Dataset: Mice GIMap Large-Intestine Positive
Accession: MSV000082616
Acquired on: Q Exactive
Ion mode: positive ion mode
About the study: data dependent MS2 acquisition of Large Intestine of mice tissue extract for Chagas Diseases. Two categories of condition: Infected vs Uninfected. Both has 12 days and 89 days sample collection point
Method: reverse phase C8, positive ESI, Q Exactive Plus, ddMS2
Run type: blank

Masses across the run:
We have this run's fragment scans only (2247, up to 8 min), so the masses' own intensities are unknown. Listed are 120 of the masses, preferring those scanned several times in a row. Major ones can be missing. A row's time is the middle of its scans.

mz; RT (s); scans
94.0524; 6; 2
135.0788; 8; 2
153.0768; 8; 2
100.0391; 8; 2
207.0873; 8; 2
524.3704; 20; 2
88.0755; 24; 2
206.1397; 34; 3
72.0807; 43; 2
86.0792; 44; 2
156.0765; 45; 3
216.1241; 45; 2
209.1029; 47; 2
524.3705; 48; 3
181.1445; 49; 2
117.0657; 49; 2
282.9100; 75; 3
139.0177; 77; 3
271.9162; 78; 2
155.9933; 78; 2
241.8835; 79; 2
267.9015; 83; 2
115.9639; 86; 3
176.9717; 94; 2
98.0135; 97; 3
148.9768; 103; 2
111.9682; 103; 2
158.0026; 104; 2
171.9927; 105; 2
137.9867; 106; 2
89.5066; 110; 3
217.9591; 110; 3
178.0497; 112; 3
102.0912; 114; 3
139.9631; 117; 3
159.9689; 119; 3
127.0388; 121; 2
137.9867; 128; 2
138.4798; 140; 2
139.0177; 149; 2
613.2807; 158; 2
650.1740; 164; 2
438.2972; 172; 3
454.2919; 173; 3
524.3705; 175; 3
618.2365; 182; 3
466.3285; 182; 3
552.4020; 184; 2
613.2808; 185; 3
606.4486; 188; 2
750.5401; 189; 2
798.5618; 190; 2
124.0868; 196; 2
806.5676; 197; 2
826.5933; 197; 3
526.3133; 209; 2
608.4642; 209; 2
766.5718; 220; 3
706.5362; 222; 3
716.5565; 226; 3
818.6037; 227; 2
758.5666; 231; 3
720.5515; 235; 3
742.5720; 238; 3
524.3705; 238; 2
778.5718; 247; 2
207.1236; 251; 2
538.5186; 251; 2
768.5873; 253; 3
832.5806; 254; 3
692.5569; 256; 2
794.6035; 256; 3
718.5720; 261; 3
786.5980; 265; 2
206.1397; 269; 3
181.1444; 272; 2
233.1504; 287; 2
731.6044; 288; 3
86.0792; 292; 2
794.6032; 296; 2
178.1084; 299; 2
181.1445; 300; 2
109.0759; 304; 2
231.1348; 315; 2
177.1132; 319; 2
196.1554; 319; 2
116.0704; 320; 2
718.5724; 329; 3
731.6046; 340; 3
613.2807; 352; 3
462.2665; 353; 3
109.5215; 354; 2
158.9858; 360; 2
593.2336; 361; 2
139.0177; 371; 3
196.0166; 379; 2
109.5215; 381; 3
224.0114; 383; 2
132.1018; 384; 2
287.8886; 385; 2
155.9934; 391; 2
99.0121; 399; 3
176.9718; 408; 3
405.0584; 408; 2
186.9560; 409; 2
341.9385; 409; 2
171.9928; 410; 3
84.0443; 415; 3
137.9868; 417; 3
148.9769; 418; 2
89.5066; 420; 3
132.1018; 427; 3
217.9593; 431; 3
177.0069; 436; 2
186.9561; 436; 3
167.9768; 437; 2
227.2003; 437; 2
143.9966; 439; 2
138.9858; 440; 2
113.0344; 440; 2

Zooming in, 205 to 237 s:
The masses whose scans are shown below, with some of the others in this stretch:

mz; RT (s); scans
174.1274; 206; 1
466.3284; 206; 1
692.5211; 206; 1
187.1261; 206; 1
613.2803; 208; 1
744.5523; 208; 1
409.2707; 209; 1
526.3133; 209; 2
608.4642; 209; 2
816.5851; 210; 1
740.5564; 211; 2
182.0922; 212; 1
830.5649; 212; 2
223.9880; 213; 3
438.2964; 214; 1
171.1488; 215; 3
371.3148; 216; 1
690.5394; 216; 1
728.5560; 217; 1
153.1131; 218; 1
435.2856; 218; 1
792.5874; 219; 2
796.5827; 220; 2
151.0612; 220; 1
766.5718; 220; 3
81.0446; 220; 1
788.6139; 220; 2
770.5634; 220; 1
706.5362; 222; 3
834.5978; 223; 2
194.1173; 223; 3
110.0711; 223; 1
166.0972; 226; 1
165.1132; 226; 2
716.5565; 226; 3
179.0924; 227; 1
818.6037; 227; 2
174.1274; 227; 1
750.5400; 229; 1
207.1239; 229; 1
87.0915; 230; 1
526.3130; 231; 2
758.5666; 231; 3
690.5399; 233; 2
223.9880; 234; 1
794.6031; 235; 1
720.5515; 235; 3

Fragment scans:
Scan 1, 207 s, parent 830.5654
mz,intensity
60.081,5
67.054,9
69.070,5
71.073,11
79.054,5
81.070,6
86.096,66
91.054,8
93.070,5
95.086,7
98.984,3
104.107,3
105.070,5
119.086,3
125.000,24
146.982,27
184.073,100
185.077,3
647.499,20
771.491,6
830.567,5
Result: Ion formula C46H82NNaO8P+; adduct and structure open. Likely class: Glycerophospholipids.
Peaks:
m/z 60.081 C3H10N+
m/z 67.054 C5H7+
m/z 69.070 C5H9+
m/z 79.054 C6H7+
m/z 81.070 C6H9+
m/z 86.096 C5H12N+
m/z 91.054 C7H7+
m/z 93.070 C7H9+
m/z 95.086 C7H11+
m/z 105.070 C8H9+
m/z 146.982 C2H5NaO4P+
m/z 771.491 C43H73NaO8P+ loss of C3H9N
m/z 830.567 C46H82NNaO8P+ precursor

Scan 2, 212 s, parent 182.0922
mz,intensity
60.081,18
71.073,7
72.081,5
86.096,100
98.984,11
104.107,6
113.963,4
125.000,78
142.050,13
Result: Ion formula probably C8H12N3O2+. Another ion of the same compound would help confirm this.

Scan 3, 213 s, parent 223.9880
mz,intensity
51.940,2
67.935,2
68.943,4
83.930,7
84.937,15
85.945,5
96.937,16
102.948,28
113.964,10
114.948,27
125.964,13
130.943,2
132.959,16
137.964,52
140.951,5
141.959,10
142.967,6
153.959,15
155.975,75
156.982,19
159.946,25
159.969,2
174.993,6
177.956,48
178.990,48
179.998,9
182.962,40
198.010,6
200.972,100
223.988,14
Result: Reads as inorganic or metal-containing ion.

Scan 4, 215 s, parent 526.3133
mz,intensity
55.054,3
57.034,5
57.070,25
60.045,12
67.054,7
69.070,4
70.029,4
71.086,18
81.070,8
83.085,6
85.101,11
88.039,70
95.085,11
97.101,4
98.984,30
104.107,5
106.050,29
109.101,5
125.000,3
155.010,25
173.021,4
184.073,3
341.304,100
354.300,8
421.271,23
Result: Tentatively the lipid LPS 18:0 (C24H48NO9P, [M+H]+).
Peaks:
m/z 57.034 C3H5O+
m/z 57.070 C4H9+
m/z 60.045 C2H6NO+
m/z 67.054 C5H7+
m/z 69.070 C5H9+
m/z 71.086 C5H11+
m/z 81.070 C6H9+
m/z 83.085 C6H11+
m/z 85.101 C6H13+
m/z 88.039 C3H6NO2+
m/z 95.085 C7H11+
m/z 97.101 C7H13+
m/z 98.984 H4O4P+
m/z 104.107 C5H14NO+
m/z 106.050 C3H8NO3+
m/z 109.101 C8H13+
m/z 155.010 C3H8O5P+
m/z 173.021 C3H10O6P+
m/z 341.304 C21H41O3+
m/z 354.300 C21H40NO3+
m/z 421.271 C21H42O6P+

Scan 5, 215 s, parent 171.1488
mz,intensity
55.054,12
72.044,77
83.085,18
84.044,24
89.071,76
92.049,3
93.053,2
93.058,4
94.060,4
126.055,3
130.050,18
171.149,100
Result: Tentatively 3-Cyclohexyl-1,1-dimethylurea, CN(C)C(=O)NC1CCCCC1 (C9H18N2O, [M+H]+).
Chance of each structure for C9H18N2O [M+H]+:
0.59 3-Cyclohexyl-1,1-dimethylurea, CN(C)C(=O)NC1CCCCC1
0.10 N,N,4,4,6-pentamethyl-5,6-dihydro-1,3-oxazin-2-amine, CC1CC(C)(C)N=C(N(C)C)O1
0.31 other
Peaks:
m/z 55.054 C4H7+
m/z 72.044 C3H6NO+ loss of C6H13N
m/z 83.085 C6H11+ loss of C3H8N2O
m/z 84.044 C4H6NO+ loss of C5H13N
m/z 89.071 C3H9N2O+ loss of C6H10
m/z 171.149 C9H19N2O+ precursor

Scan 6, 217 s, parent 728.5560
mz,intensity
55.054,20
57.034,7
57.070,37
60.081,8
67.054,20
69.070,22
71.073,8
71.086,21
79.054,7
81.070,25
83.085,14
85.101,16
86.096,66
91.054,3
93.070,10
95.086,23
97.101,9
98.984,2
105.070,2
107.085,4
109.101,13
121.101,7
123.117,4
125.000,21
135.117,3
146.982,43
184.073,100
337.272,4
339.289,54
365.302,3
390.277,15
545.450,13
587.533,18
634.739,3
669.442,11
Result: Ion formula probably C41H79NO7P+. A better scan would help confirm this.
Peaks:
m/z 55.054 C4H7+
m/z 57.034 C3H5O+
m/z 57.070 C4H9+
m/z 60.081 C3H10N+
m/z 67.054 C5H7+
m/z 69.070 C5H9+
m/z 71.086 C5H11+
m/z 79.054 C6H7+
m/z 81.070 C6H9+
m/z 83.085 C6H11+
m/z 85.101 C6H13+
m/z 86.096 C5H12N+
m/z 93.070 C7H9+
m/z 95.086 C7H11+
m/z 97.101 C7H13+
m/z 109.101 C8H13+
m/z 121.101 C9H13+
m/z 125.000 C2H6O4P+
m/z 184.073 C5H15NO4P+
m/z 339.289 C21H39O3+

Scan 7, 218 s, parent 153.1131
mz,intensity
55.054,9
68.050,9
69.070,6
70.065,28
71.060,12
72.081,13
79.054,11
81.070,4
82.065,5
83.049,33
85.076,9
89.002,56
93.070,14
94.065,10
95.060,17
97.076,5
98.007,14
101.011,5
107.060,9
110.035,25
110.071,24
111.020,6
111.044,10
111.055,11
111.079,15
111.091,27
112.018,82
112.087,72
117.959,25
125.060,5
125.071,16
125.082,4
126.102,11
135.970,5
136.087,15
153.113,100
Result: Ion formula C7H13N4+; adduct and structure open.
Peaks:
m/z 55.054 C4H7+ loss of C3H6N4
m/z 68.050 C4H6N+ loss of C3H7N3
m/z 69.070 C5H9+ loss of C2H4N4
m/z 70.065 C4H8N+ loss of C3H5N3
m/z 71.060 C3H7N2+ loss of C4H6N2
m/z 72.081 C4H10N+ loss of C3H3N3
m/z 82.065 C5H8N+ loss of C2H5N3
m/z 85.076 C4H9N2+ loss of C3H4N2
m/z 94.065 C6H8N+ loss of CH5N3
m/z 95.060 C5H7N2+ loss of C2H6N2
m/z 97.076 C5H9N2+ loss of C2H4N2
m/z 107.060 C6H7N2+ loss of CH6N2
m/z 110.071 C5H8N3+ loss of C2H5N
m/z 111.091 C6H11N2+ loss of CH2N2
m/z 112.087 C5H10N3+ loss of C2H3N
m/z 125.082 C5H9N4+ loss of C2H4
m/z 126.102 C6H12N3+ loss of HCN
m/z 136.087 C7H10N3+ loss of NH3
m/z 153.113 C7H13N4+ precursor

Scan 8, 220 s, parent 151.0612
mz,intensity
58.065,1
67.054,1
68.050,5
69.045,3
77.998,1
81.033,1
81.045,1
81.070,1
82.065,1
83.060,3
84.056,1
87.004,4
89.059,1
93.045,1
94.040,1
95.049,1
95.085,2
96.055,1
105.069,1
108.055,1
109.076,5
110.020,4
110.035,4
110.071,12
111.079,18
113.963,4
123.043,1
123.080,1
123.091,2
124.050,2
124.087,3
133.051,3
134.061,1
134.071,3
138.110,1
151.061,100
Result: Ion formula probably C6H7N4O+.

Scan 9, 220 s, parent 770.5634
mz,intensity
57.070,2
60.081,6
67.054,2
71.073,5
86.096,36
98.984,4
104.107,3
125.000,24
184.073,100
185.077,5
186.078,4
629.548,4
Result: Small ions: 86.096 C5H12N+, 60.081 C3H10N+. No confident formula. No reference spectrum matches.

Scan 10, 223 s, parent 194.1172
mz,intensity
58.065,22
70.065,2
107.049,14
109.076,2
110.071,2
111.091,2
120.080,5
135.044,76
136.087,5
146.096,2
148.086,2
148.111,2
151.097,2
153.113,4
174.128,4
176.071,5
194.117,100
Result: Tentatively (4-carboxyphenyl)methyl-trimethylazanium, C[N+](C)(C)Cc1ccc(C(=O)O)cc1 (C11H16NO2, [M]+).
Chance of each structure for C11H16NO2 [M]+:
0.55 (4-carboxyphenyl)methyl-trimethylazanium, C[N+](C)(C)Cc1ccc(C(=O)O)cc1
0.06 (3-carboxyphenyl)methyl-trimethylazanium, C[N+](C)(C)Cc1cccc(C(=O)O)c1
0.39 other
Peaks:
m/z 58.065 C3H8N+
m/z 107.049 C7H7O+ loss of C4H9NO
m/z 120.080 C8H10N+ loss of C3H6O2
m/z 135.044 C8H7O2+ loss of C3H9N
m/z 194.117 C11H16NO2+ precursor

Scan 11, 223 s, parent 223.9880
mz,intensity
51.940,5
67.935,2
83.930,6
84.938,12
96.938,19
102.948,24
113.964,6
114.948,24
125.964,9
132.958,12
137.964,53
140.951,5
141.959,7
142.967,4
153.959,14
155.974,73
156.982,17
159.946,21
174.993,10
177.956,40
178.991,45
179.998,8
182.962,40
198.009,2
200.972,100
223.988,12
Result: Reads as inorganic or metal-containing ion.

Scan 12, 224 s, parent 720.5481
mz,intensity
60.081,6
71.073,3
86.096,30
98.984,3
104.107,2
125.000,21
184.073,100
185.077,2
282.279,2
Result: Small ions: 86.096 C5H12N+, 60.081 C3H10N+. No confident formula. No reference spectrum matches.

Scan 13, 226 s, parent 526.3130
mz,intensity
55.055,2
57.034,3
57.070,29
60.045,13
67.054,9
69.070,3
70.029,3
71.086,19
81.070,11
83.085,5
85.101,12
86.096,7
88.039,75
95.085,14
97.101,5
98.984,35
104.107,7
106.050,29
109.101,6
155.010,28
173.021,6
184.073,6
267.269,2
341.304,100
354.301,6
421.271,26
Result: Tentatively the lipid LPS 18:0 (C24H48NO9P, [M+H]+).
Peaks:
m/z 57.070 C4H9+
m/z 60.045 C2H6NO+
m/z 67.054 C5H7+
m/z 71.086 C5H11+
m/z 81.070 C6H9+
m/z 83.085 C6H11+
m/z 85.101 C6H13+
m/z 86.096 C5H12N+
m/z 88.039 C3H6NO2+
m/z 95.085 C7H11+
m/z 97.101 C7H13+
m/z 98.984 H4O4P+
m/z 104.107 C5H14NO+
m/z 106.050 C3H8NO3+
m/z 109.101 C8H13+
m/z 155.010 C3H8O5P+
m/z 173.021 C3H10O6P+
m/z 184.073 C5H15NO4P+
m/z 341.304 C21H41O3+
m/z 354.301 C21H40NO3+
m/z 421.271 C21H42O6P+

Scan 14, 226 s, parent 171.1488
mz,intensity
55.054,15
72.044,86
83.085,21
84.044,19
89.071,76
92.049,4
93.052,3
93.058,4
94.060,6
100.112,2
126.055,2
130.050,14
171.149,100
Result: C9H19N2O+; most likely C9H18N2O as [M+H]+. No structure assigned.
Chance of each structure for C9H18N2O [M+H]+:
0.33 3-Cyclohexyl-1,1-dimethylurea, CN(C)C(=O)NC1CCCCC1
0.67 other
Peaks:
m/z 55.054 C4H7+
m/z 72.044 C3H6NO+ loss of C6H13N
m/z 83.085 C6H11+ loss of C3H8N2O
m/z 84.044 C4H6NO+ loss of C5H13N
m/z 89.071 C3H9N2O+ loss of C6H10
m/z 92.049 C6H6N+
m/z 171.149 C9H19N2O+ precursor

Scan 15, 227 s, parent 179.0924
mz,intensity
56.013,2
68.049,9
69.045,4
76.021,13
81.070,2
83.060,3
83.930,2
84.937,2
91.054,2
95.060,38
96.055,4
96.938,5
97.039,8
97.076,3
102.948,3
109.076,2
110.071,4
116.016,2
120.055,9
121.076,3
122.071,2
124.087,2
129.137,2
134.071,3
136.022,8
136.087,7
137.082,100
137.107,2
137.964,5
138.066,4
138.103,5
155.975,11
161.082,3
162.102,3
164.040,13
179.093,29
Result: C8H11N4O+; most likely C8H10N4O as [M+H]+. No structure assigned.
Peaks:
m/z 68.049 C4H6N+
m/z 69.045 C3H5N2+
m/z 95.060 C5H7N2+ loss of C3H4N2O
m/z 97.039 C4H5N2O+ loss of C4H6N2
m/z 120.055 C6H6N3+ loss of C2H5NO
m/z 136.087 C7H10N3+ loss of HNCO
m/z 137.082 C6H9N4+ loss of C2H2O
m/z 138.066 C6H8N3O+ loss of C2H3N
m/z 179.093 C8H11N4O+ precursor

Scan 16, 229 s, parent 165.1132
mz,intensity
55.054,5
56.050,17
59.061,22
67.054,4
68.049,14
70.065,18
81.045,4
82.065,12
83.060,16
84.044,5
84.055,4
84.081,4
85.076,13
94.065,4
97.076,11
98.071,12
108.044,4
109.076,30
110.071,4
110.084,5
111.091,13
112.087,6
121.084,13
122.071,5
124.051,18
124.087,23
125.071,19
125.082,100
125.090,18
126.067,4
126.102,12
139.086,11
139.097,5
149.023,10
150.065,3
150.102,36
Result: C8H13N4+; most likely C8H12N4 as [M+H]+. No structure assigned.
Chance of each structure for C8H12N4 [M+H]+:
0.29 Azobisisobutyronitrile, CC(C)(C#N)N=NC(C)(C)C#N
0.03 3-(2-cyanopropyldiazenyl)-2-methylpropanenitrile, CC(C#N)CN=NCC(C)C#N
0.68 other
Peaks:
m/z 55.054 C4H7+
m/z 56.050 C3H6N+
m/z 59.061 C2H7N2+
m/z 68.049 C4H6N+ loss of C4H7N3
m/z 70.065 C4H8N+ loss of C4H5N3
m/z 81.045 C4H5N2+ loss of C4H8N2
m/z 82.065 C5H8N+ loss of C3H5N3
m/z 83.060 C4H7N2+ loss of C4H6N2
m/z 84.055 C3H6N3+ loss of C5H7N
m/z 84.081 C5H10N+ loss of C3H3N3
m/z 85.076 C4H9N2+ loss of C4H4N2
m/z 97.076 C5H9N2+ loss of C3H4N2
m/z 98.071 C4H8N3+ loss of C4H5N
m/z 109.076 C6H9N2+ loss of C2H4N2
m/z 110.071 C5H8N3+ loss of C3H5N
m/z 111.091 C6H11N2+ loss of C2H2N2
m/z 112.087 C5H10N3+ loss of C3H3N
m/z 122.071 C6H8N3+ loss of C2H5N
m/z 124.087 C6H10N3+ loss of C2H3N
m/z 125.082 C5H9N4+ loss of C3H4
m/z 126.102 C6H12N3+ loss of C2HN
m/z 139.097 C6H11N4+ loss of C2H2

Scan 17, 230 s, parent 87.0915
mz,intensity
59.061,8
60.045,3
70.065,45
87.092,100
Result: C4H11N2+; most likely C4H10N2 as [M+H]+. No structure assigned.
Chance of each structure for C4H10N2 [M+H]+:
0.40 Piperazine, C1CNCCN1
0.04 pyrrolidin-3-amine, NC1CCNC1
0.56 other
Peaks:
m/z 59.061 C2H7N2+ loss of C2H4
m/z 70.065 C4H8N+ loss of NH3
m/z 87.092 C4H11N2+ precursor

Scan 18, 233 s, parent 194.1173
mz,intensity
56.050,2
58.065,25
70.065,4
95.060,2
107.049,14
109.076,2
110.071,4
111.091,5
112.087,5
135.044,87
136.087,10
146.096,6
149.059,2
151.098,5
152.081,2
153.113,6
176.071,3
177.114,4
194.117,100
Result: Tentatively (4-carboxyphenyl)methyl-trimethylazanium, C[N+](C)(C)Cc1ccc(C(=O)O)cc1 (C11H16NO2, [M]+).
Chance of each structure for C11H16NO2 [M]+:
0.54 (4-carboxyphenyl)methyl-trimethylazanium, C[N+](C)(C)Cc1ccc(C(=O)O)cc1
0.06 (3-carboxyphenyl)methyl-trimethylazanium, C[N+](C)(C)Cc1cccc(C(=O)O)c1
0.40 other
Peaks:
m/z 58.065 C3H8N+
m/z 70.065 C4H8N+
m/z 107.049 C7H7O+ loss of C4H9NO
m/z 135.044 C8H7O2+ loss of C3H9N
m/z 146.096 C10H12N+ loss of CH4O2
m/z 194.117 C11H16NO2+ precursor

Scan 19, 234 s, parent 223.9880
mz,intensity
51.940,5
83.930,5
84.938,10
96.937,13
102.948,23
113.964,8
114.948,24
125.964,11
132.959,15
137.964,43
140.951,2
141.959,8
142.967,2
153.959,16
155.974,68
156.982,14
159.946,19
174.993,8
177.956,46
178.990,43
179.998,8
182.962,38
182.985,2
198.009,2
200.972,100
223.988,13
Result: Reads as inorganic or metal-containing ion.

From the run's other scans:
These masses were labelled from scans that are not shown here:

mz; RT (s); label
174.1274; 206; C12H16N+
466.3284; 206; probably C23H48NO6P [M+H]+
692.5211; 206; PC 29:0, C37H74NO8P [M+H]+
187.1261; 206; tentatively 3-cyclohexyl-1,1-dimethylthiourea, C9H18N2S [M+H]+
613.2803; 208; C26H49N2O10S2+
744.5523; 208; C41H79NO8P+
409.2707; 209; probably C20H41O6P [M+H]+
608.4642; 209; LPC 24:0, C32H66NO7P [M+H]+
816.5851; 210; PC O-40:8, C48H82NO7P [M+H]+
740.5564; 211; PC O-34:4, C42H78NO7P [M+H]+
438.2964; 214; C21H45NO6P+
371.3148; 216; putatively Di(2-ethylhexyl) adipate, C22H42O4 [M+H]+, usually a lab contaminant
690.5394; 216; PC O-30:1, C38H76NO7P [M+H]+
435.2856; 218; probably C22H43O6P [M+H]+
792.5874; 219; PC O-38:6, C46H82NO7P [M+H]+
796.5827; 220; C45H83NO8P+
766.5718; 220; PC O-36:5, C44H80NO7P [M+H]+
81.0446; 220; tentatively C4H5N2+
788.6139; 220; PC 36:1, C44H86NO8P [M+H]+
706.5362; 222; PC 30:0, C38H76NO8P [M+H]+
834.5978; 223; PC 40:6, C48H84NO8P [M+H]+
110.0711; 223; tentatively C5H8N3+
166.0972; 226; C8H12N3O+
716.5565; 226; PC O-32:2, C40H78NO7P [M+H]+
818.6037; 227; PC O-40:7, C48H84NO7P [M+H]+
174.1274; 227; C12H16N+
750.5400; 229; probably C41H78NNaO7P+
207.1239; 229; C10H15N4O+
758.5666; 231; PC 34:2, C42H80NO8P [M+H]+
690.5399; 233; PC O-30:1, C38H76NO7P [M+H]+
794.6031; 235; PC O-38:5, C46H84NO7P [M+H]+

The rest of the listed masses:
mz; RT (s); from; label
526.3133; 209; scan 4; tentatively LPS 18:0, C24H48NO9P [M+H]+
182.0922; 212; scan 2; tentatively C8H12N3O2+
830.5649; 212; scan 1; C46H82NNaO8P+
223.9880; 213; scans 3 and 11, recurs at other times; probably an inorganic or metal-containing ion (perhaps background, or a peak's tail)
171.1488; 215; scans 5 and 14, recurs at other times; tentatively 3-Cyclohexyl-1,1-dimethylurea, C9H18N2O [M+H]+ (perhaps background, or a peak's tail)
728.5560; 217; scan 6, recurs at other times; tentatively C41H79NO7P+ (perhaps background, or a peak's tail)
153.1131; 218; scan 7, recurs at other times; C7H13N4+ (perhaps background, or a peak's tail)
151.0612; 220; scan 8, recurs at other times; tentatively C6H7N4O+ (perhaps background, or a peak's tail)
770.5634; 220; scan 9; not assigned
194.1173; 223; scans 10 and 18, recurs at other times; tentatively (4-carboxyphenyl)methyl-trimethylazanium, C11H16NO2 [M]+, usually a lab contaminant (perhaps background, or a peak's tail)
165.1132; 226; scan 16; probably C8H12N4 [M+H]+
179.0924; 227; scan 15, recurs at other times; probably C8H10N4O [M+H]+ (perhaps background, or a peak's tail)
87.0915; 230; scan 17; probably C4H10N2 [M+H]+
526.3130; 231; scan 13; tentatively LPS 18:0, C24H48NO9P [M+H]+
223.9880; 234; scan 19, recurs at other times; probably an inorganic or metal-containing ion (perhaps background, or a peak's tail)
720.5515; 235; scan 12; not assigned